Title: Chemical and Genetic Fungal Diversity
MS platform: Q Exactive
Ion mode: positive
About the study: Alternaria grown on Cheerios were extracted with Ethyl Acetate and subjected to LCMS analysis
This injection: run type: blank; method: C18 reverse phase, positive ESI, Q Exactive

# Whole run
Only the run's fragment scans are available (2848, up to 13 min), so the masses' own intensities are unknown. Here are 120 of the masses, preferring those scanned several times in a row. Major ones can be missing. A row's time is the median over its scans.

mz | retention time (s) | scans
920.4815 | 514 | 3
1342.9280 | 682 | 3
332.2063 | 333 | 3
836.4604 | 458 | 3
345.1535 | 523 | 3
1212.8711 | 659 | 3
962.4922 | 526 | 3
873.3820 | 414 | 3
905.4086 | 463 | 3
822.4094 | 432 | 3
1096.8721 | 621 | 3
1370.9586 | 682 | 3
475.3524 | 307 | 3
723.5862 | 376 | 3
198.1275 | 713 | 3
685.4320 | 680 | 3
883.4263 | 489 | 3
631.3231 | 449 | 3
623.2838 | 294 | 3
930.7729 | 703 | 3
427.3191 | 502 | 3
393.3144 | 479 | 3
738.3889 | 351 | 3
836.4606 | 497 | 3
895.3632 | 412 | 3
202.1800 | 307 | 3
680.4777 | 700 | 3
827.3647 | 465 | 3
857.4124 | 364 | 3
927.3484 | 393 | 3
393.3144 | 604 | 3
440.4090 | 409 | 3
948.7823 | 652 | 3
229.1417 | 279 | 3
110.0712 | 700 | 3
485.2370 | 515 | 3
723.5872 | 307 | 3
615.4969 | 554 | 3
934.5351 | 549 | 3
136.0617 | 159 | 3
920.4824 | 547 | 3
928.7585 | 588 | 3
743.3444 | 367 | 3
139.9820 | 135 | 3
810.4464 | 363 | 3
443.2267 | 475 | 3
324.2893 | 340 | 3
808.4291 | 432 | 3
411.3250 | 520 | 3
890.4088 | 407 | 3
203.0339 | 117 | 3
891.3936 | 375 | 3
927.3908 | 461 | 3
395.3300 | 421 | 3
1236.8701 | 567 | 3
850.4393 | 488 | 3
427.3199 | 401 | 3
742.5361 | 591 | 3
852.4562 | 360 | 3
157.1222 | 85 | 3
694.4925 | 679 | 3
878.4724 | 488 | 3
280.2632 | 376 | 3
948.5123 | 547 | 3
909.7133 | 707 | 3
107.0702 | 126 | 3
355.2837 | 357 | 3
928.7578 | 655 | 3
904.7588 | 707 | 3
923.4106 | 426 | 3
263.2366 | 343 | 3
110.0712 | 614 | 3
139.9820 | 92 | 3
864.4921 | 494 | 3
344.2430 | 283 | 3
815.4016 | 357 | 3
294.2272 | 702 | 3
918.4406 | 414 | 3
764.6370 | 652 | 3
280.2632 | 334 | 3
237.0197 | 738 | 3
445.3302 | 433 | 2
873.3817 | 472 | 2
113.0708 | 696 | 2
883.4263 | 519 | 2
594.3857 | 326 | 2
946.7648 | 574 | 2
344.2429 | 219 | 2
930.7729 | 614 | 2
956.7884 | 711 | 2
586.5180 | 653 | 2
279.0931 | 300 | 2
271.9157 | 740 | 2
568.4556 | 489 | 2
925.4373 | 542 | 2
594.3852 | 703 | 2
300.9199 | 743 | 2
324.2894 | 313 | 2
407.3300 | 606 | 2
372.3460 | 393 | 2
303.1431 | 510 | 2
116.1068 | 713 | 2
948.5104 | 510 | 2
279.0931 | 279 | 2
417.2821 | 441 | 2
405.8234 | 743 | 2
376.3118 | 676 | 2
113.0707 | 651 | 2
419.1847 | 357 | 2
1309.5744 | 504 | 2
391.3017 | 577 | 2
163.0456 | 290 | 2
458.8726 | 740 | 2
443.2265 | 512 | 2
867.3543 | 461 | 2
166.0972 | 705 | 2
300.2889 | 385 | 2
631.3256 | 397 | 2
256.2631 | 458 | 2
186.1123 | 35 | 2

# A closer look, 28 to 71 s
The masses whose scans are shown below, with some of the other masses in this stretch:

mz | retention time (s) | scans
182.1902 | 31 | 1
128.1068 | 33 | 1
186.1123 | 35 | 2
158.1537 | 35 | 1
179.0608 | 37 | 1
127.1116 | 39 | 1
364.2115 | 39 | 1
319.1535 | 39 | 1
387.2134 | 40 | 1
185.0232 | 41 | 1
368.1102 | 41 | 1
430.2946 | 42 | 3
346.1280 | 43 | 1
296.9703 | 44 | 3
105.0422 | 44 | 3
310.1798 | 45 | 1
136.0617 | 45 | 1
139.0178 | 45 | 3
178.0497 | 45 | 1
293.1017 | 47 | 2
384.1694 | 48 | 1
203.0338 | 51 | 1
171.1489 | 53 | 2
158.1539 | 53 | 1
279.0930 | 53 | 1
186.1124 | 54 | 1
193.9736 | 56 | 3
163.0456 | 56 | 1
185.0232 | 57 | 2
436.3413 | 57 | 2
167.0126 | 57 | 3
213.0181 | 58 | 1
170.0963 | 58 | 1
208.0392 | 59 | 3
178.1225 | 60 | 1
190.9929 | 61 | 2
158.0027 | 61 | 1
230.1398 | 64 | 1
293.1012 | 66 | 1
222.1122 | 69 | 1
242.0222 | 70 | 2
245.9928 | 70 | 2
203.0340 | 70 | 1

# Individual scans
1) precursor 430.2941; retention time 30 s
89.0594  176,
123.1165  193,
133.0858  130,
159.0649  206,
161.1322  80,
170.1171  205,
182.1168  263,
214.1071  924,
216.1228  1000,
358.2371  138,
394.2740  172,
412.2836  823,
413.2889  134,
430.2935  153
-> [M+H]+ of C26H39NO4; best candidate, uncertain: CCC(C)c1c(O)c(C(=O)C2C3C(C)CC(C)CC3C=CC2C2(C)OC2C)c(O)n1C. (p = 0.53).
Peaks:
  123.1165 = C9H15+
  159.0649 = C7H11O4+
  161.1322 = C12H17+
  170.1171 = C9H16NO2+
  182.1168 = C10H16NO2+
  214.1071 = C10H16NO4+
  216.1228 = C10H18NO4+
  358.2371 = C22H32NO3+ (loss of C4H8O)
  394.2740 = C26H36NO2+ (loss of 2 H2O)
  412.2836 = C26H38NO3+ (loss of H2O)
  430.2935 = precursor
Ranked candidates for C26H39NO4 [M+H]+:
  0.53 CCC(C)c1c(O)c(C(=O)C2C3C(C)CC(C)CC3C=CC2C2(C)OC2C)c(O)n1C
  0.09 CC(C)CC1C(=O)C(=C(O)C2C3C(C)CC(C)CC3C=CC2C2(C)OC2C)C(=O)N1C
  0.05 CC1=CC2CC(C)CC(C)C2C(C(=O)C2=C(O)C(C(C)C)N(C)C2=O)C1C1(C)OC1C
  0.04 Trichobotrysin A, CCC(C)C1C(=O)C(=C(O)C2C3C(C)CCCC3C=C(C)C2C2(C)OC2C)C(=O)N1C
  0.29 something else

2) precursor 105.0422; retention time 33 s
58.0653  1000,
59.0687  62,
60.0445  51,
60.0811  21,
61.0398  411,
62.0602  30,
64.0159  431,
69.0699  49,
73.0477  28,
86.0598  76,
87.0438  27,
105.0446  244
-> Small ions: 60.0445 C2H6NO+. Formula: undetermined. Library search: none.

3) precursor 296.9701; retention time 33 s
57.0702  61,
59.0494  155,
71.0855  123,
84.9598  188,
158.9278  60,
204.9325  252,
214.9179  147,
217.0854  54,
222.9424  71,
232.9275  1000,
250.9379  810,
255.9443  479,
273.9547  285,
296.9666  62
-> Likely inorganic or metal-containing ion. (p = 0.80)

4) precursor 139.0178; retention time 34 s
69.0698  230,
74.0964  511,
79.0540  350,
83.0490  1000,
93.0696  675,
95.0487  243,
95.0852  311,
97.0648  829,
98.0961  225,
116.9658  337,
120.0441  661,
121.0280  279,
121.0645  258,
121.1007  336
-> Formula: undetermined. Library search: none.

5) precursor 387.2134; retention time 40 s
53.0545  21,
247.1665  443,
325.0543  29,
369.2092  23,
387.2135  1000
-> Composition C21H32NaO5+; not identified further. (p = 0.92). Class: Prenol lipids.
Peaks:
  247.1665 = C14H24NaO2+
  387.2135 = precursor
Ranked candidates for C21H32O5 [M+Na]+:
  0.07 CC(C)=CCCC(C)(O)C1(O)CCC2(C)OC3=C(CC21)C(=O)C(O)CC3 (in silico)
  0.03 CC(CCCC(C)C1CCC2(C)OC3=C(CC12)C(=O)CCC3O)C(=O)O (in silico)
  0.90 something else

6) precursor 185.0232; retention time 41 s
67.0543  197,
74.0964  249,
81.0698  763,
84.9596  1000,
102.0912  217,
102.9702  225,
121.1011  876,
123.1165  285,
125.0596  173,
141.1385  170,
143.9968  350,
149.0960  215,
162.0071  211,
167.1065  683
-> Ion formula probably C11H5O3+. Possibly formed in the source. Much of the strong signal is not assigned to this ion.

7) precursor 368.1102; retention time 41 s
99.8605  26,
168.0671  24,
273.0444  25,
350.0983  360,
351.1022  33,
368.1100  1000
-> Likely formula C18H19NO6 ([M+Na]+, ion C18H19NNaO6+). This ion alone may not settle the call. (p = 0.89).
Peaks:
  350.0983 = C18H17NNaO5+ (loss of H2O)
  368.1100 = precursor

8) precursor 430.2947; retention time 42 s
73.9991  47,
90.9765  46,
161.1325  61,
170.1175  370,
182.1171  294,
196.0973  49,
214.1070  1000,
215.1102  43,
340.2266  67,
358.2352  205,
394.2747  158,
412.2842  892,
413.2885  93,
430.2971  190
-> [M+H]+ of C26H39NO4; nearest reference CCC(C)c1c(O)c(C(=O)C2C3C(C)CC(C)CC3C=CC2C2(C)OC2C)c(O)n1C, or a close isomer.
Peaks:
  161.1325 = C12H17+
  170.1175 = C9H16NO2+
  182.1171 = C10H16NO2+
  196.0973 = C10H14NO3+
  214.1070 = C10H16NO4+
  340.2266 = C22H30NO2+ (loss of C4H10O2)
  394.2747 = C26H36NO2+ (loss of 2 H2O)
  412.2842 = C26H38NO3+ (loss of H2O)
  430.2971 = precursor

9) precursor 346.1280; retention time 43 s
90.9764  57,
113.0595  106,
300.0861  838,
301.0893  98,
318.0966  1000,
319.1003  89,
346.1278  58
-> Appears at about the same time as scan 7, and together they fit one molecule, C18H19NO6, as [M+Na]+ there and [M+H]+ here. That would make the ion C18H20NO6+.
Peaks:
  113.0595 = C6H9O2+
  300.0861 = C16H14NO5+ (loss of C2H6O)
  318.0966 = C16H16NO6+ (loss of C2H4)
  346.1278 = precursor

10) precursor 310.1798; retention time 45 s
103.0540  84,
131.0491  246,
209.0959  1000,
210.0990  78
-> Composition C20H24NO2+; not identified further. (p = 1.00).
Peaks:
  103.0540 = C8H7+
  131.0491 = C9H7O+
  209.0959 = C15H13O+

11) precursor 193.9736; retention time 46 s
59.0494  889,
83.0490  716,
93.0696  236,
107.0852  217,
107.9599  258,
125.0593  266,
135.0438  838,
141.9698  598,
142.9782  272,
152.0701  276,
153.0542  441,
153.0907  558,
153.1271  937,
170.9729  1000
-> Formula: undetermined. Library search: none.

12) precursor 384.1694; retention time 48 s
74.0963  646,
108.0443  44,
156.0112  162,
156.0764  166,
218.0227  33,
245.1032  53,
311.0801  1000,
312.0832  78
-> Small ions: 156.0764 C6H10N3O2+, 74.0963 C4H12N+. Ranked ion formulas (unconfirmed): C16H26N5O4S+ 0.37. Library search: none.

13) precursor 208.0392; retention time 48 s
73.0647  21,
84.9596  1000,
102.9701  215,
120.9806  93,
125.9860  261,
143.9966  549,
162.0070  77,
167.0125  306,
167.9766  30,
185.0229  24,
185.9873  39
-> Likely calcium adduct ion: CaC7H10N3O2+. (p = 0.63)

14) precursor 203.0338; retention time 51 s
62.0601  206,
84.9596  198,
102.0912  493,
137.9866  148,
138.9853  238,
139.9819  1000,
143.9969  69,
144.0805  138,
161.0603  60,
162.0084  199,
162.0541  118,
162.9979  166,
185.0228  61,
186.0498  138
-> Ion formula probably C11H7O4+. This ion alone may not settle the call. Much of the strong signal is not assigned to this ion.

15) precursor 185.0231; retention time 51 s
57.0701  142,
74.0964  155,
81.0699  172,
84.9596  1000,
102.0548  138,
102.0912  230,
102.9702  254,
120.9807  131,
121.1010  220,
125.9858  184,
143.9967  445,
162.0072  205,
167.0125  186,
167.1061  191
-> Ion formula probably C11H5O3+. Possibly formed in the source. Much of the strong signal is not assigned to this ion.

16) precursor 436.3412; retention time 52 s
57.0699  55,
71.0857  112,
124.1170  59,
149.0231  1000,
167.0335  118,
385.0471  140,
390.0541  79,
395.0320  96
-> Likely formula C26H42O4 ([M+NH4]+, ion C26H46NO4+). (p = 0.91). Class: Benzene and substituted derivatives.
Peaks:
  57.0699 = C4H9+
  71.0857 = C5H11+
  149.0231 = C8H5O3+
  167.0335 = C8H7O4+
Ranked candidates for C26H42O4 [M+NH4]+:
  0.11 Dinonyl phthalate, CCCCCCCCCOC(=O)c1ccccc1C(=O)OCCCCCCCCC
  0.05 Octyl decyl phthalate, CCCCCCCCCCOC(=O)c1ccccc1C(=O)OCCCCCCCC
  0.04 1-O-heptyl 2-O-undecyl benzene-1,2-dicarboxylate, CCCCCCCCCCCOC(=O)c1ccccc1C(=O)OCCCCCCC
  0.03 bis(2-ethylheptyl) benzene-1,2-dicarboxylate, CCCCCC(CC)COC(=O)c1ccccc1C(=O)OCC(CC)CCCCC
  0.77 something else

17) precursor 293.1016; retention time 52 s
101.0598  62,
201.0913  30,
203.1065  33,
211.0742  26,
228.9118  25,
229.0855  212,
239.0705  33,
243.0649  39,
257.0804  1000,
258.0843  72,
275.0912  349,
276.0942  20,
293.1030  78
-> Likely Altenuene, COc1cc(O)c2c(c1)C1=CC(O)C(O)CC1(C)OC2=O (C15H16O6, [M+H]+). (p = 0.80). Class: Benzopyrans.
Peaks:
  101.0598 = C5H9O2+
  229.0855 = C14H13O3+ (loss of CH2O2 + H2O)
  257.0804 = C15H13O4+ (loss of 2 H2O)
  275.0912 = C15H15O5+ (loss of H2O)
  293.1030 = precursor
Ranked candidates for C15H16O6 [M+H]+:
  0.80 Altenuene, COc1cc(O)c2c(c1)C1=CC(O)C(O)CC1(C)OC2=O
  0.20 something else

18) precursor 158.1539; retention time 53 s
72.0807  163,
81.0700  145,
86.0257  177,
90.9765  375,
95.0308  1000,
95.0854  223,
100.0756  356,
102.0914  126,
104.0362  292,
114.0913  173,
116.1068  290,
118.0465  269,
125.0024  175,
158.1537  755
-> Likely formula C9H19NO ([M+H]+, ion C9H20NO+).

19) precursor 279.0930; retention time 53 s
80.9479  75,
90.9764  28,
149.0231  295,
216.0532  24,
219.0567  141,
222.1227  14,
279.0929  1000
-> Ion formula probably C18H16OP+. This scan alone may not settle the call.

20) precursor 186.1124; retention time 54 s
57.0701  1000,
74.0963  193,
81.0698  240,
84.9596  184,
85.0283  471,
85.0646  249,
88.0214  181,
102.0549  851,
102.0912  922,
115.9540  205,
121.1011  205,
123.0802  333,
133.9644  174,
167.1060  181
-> Likely formula C9H15NO3 ([M+H]+, ion C9H16NO3+). (p = 0.76).
Peaks:
  57.0701 = C4H9+
  74.0963 = C4H12N+
  81.0698 = C6H9+
  85.0283 = C4H5O2+
  85.0646 = C5H9O+
  102.0549 = C4H8NO2+ (loss of C5H8O)
  102.0912 = C5H12NO+ (loss of C4H4O2)
  123.0802 = C8H11O+ (loss of CH5NO2)

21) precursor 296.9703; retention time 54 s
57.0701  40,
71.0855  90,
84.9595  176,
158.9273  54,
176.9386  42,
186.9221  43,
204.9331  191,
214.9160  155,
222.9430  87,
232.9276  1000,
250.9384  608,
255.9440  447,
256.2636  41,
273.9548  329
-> Likely inorganic or metal-containing ion. (p = 0.80)

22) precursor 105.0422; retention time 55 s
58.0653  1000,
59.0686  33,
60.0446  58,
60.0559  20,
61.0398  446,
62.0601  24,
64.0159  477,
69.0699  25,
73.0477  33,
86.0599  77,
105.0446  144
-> Small ions: 60.0446 C2H6NO+. Formula: undetermined. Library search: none.

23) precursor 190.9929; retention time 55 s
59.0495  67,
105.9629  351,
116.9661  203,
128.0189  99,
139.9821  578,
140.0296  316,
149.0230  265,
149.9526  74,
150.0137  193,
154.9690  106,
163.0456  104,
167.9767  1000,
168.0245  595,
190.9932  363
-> Likely inorganic or metal-containing ion. (p = 0.80)

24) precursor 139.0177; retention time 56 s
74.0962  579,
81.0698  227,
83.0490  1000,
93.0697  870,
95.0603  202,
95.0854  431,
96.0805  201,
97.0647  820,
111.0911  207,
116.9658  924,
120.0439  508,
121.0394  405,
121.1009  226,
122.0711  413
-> Formula: undetermined. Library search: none.

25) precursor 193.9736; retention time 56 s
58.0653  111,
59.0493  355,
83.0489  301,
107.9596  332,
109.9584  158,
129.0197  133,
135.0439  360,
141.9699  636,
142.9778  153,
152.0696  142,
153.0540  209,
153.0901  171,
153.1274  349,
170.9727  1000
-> Formula: undetermined. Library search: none.

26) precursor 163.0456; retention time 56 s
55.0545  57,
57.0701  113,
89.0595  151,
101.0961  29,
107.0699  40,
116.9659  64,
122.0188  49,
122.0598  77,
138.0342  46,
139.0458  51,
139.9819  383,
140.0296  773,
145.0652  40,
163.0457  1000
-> Small ions: 89.0595 C4H9O2+. Possible markers: 89.0595 (polyethylene glycol unit). Formula: undetermined. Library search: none.

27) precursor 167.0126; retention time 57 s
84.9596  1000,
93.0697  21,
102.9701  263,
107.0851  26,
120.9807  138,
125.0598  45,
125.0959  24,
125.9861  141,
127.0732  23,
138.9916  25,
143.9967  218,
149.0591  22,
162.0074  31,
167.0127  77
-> Likely inorganic or metal-containing ion. (p = 0.80)

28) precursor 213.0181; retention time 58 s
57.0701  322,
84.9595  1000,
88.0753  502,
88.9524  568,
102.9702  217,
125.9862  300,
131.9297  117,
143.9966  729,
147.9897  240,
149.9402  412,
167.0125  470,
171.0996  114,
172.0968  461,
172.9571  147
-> Likely calcium adduct ion: CaC6H9N2O4+. (p = 0.52)

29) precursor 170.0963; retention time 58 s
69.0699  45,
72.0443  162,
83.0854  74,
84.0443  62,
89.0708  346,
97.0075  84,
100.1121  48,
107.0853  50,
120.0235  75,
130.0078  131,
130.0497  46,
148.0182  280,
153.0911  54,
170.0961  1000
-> Composition C12H12N+; not identified further.

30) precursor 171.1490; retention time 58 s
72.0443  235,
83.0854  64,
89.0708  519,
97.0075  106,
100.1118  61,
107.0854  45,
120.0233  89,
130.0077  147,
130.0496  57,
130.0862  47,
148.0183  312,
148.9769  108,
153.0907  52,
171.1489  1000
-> Likely formula C9H18N2O ([M+H]+, ion C9H19N2O+). (p = 0.75).
Peaks:
  72.0443 = C3H6NO+ (loss of C6H13N)
  83.0854 = C6H11+ (loss of C3H8N2O)
  89.0708 = C3H9N2O+ (loss of C6H10)
  100.1118 = C6H14N+ (loss of C3H5NO)
  107.0854 = C8H11+
  171.1489 = precursor
Ranked candidates for C9H18N2O [M+H]+:
  0.41 3-Cyclohexyl-1,1-dimethylurea, CN(C)C(=O)NC1CCCCC1
  0.59 something else

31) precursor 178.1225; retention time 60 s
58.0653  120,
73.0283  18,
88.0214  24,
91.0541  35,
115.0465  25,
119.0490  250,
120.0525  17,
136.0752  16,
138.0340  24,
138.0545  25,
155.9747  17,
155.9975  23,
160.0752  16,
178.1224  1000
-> Composition C11H16NO+; not identified further. This scan alone may not settle the call. (p = 0.97).
Peaks:
  58.0653 = C3H8N+
  91.0541 = C7H7+ (loss of C4H9NO)
  119.0490 = C8H7O+ (loss of C3H9N)
  136.0752 = C8H10NO+ (loss of C3H6)
  178.1224 = precursor
Ranked candidates for C11H16NO [M]+:
  0.17 (2-formylphenyl)methyl-trimethylazanium, C[N+](C)(C)Cc1ccccc1C=O
  0.04 trimethyl(phenacyl)azanium, C[N+](C)(C)CC(=O)c1ccccc1
  0.04 (3-formylphenyl)methyl-trimethylazanium, C[N+](C)(C)Cc1cccc(C=O)c1
  0.75 something else

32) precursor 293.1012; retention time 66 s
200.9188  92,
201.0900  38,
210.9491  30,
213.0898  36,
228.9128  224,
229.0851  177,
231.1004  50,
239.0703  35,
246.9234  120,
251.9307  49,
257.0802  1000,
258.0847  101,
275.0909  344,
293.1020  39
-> Level 3: C15H16O6 | [M+H]+ | Altenuene or isomer | c12c(O)cc(OC)cc1C1=CC(O)C(O)CC1(C)OC2=O. Class: Benzopyrans.
Peaks:
  213.0898 = C14H13O2+ (loss of CH4O4)
  229.0851 = C14H13O3+ (loss of CH2O2 + H2O)
  231.1004 = C14H15O3+ (loss of CH2O3)
  239.0703 = C15H11O3+ (loss of 3 H2O)
  257.0802 = C15H13O4+ (loss of 2 H2O)
  275.0909 = C15H15O5+ (loss of H2O)
  293.1020 = precursor

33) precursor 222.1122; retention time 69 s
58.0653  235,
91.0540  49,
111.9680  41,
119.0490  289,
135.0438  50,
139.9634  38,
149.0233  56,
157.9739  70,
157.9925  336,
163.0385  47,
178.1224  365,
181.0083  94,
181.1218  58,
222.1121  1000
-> Composition C12H16NO3+; not identified further. (p = 1.00).
Peaks:
  58.0653 = C3H8N+
  91.0540 = C7H7+
  119.0490 = C8H7O+
  135.0438 = C8H7O2+ (loss of C4H9NO)
  149.0233 = C8H5O3+ (loss of C4H11N)
  163.0385 = C9H7O3+ (loss of C3H9N)
  178.1224 = C11H16NO+ (loss of CO2)
  222.1121 = precursor
Ranked candidates for C12H16NO3 [M]+:
  0.08 C[N+](C)(C)C(C(=O)O)C(=O)c1ccccc1 (in silico)
  0.07 C[N+](C)(C)CC(=O)c1ccc(C(=O)O)cc1 (in silico)
  0.85 something else

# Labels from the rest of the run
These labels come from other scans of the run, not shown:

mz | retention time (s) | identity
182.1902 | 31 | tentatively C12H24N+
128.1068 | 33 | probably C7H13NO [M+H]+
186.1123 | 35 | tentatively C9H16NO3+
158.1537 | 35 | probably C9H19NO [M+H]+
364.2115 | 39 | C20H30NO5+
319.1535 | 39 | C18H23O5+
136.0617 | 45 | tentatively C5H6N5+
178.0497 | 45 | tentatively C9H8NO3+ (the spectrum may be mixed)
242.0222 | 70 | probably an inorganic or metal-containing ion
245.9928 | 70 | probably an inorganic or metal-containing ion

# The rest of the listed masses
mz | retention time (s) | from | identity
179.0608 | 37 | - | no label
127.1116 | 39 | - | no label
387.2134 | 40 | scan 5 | C21H32NaO5+
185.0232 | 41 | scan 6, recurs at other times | tentatively C11H5O3+ (the spectrum may be mixed) (perhaps background, or a peak's tail)
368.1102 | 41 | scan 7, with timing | probably [M+Na]+ of the molecule that gives 346.1280 (C18H19NO6)
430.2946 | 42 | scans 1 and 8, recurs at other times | tentatively CCC(C)c1c(O)c(C(=O)C2C3C(C)CC(C)CC3C=CC2C2(C)OC2C)c(O)n1C, C26H39NO4 [M+H]+ (perhaps background, or a peak's tail)
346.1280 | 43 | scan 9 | probably C18H19NO6 [M+H]+
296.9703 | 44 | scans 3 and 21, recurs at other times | probably an inorganic or metal-containing ion (perhaps background, or a peak's tail)
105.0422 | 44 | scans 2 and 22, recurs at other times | no label (perhaps background, or a peak's tail)
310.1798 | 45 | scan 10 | C20H24NO2+
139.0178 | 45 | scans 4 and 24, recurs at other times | no label (perhaps background, or a peak's tail)
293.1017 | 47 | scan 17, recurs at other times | likely Altenuene, C15H16O6 [M+H]+ (perhaps background, or a peak's tail)
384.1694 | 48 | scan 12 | no label
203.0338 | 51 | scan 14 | tentatively C11H7O4+ (the spectrum may be mixed)
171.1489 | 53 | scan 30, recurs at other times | probably C9H18N2O [M+H]+ (perhaps background, or a peak's tail)
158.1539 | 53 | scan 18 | probably C9H19NO [M+H]+
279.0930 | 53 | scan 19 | tentatively C18H16OP+
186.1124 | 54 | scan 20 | probably C9H15NO3 [M+H]+
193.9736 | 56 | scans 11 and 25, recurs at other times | no label (perhaps background, or a peak's tail)
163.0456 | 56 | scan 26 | no label
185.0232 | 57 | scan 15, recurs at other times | tentatively C11H5O3+ (the spectrum may be mixed) (perhaps background, or a peak's tail)
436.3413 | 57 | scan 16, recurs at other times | probably C26H42O4 [M+NH4]+ (perhaps background, or a peak's tail)
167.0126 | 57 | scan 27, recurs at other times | probably an inorganic or metal-containing ion (perhaps background, or a peak's tail)
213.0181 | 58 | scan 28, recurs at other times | probably a calcium adduct ion (perhaps background, or a peak's tail)
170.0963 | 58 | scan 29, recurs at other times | probably C12H12N+ (perhaps background, or a peak's tail)
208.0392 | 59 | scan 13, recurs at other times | probably a calcium adduct ion (perhaps background, or a peak's tail)
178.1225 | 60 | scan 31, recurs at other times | probably C11H16NO+ (perhaps background, or a peak's tail)
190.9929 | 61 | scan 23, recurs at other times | probably an inorganic or metal-containing ion (perhaps background, or a peak's tail)
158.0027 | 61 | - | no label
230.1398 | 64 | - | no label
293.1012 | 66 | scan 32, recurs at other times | tentatively Altenuene or an isomer, C15H16O6 [M+H]+ (perhaps background, or a peak's tail)
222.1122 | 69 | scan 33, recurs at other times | C12H16NO3+ (perhaps background, or a peak's tail)
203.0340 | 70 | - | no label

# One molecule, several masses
- At 43 s, 2 masses probably come from one molecule, C18H19NO6: 346.1280 [M+H]+ and 368.1102 [M+Na]+.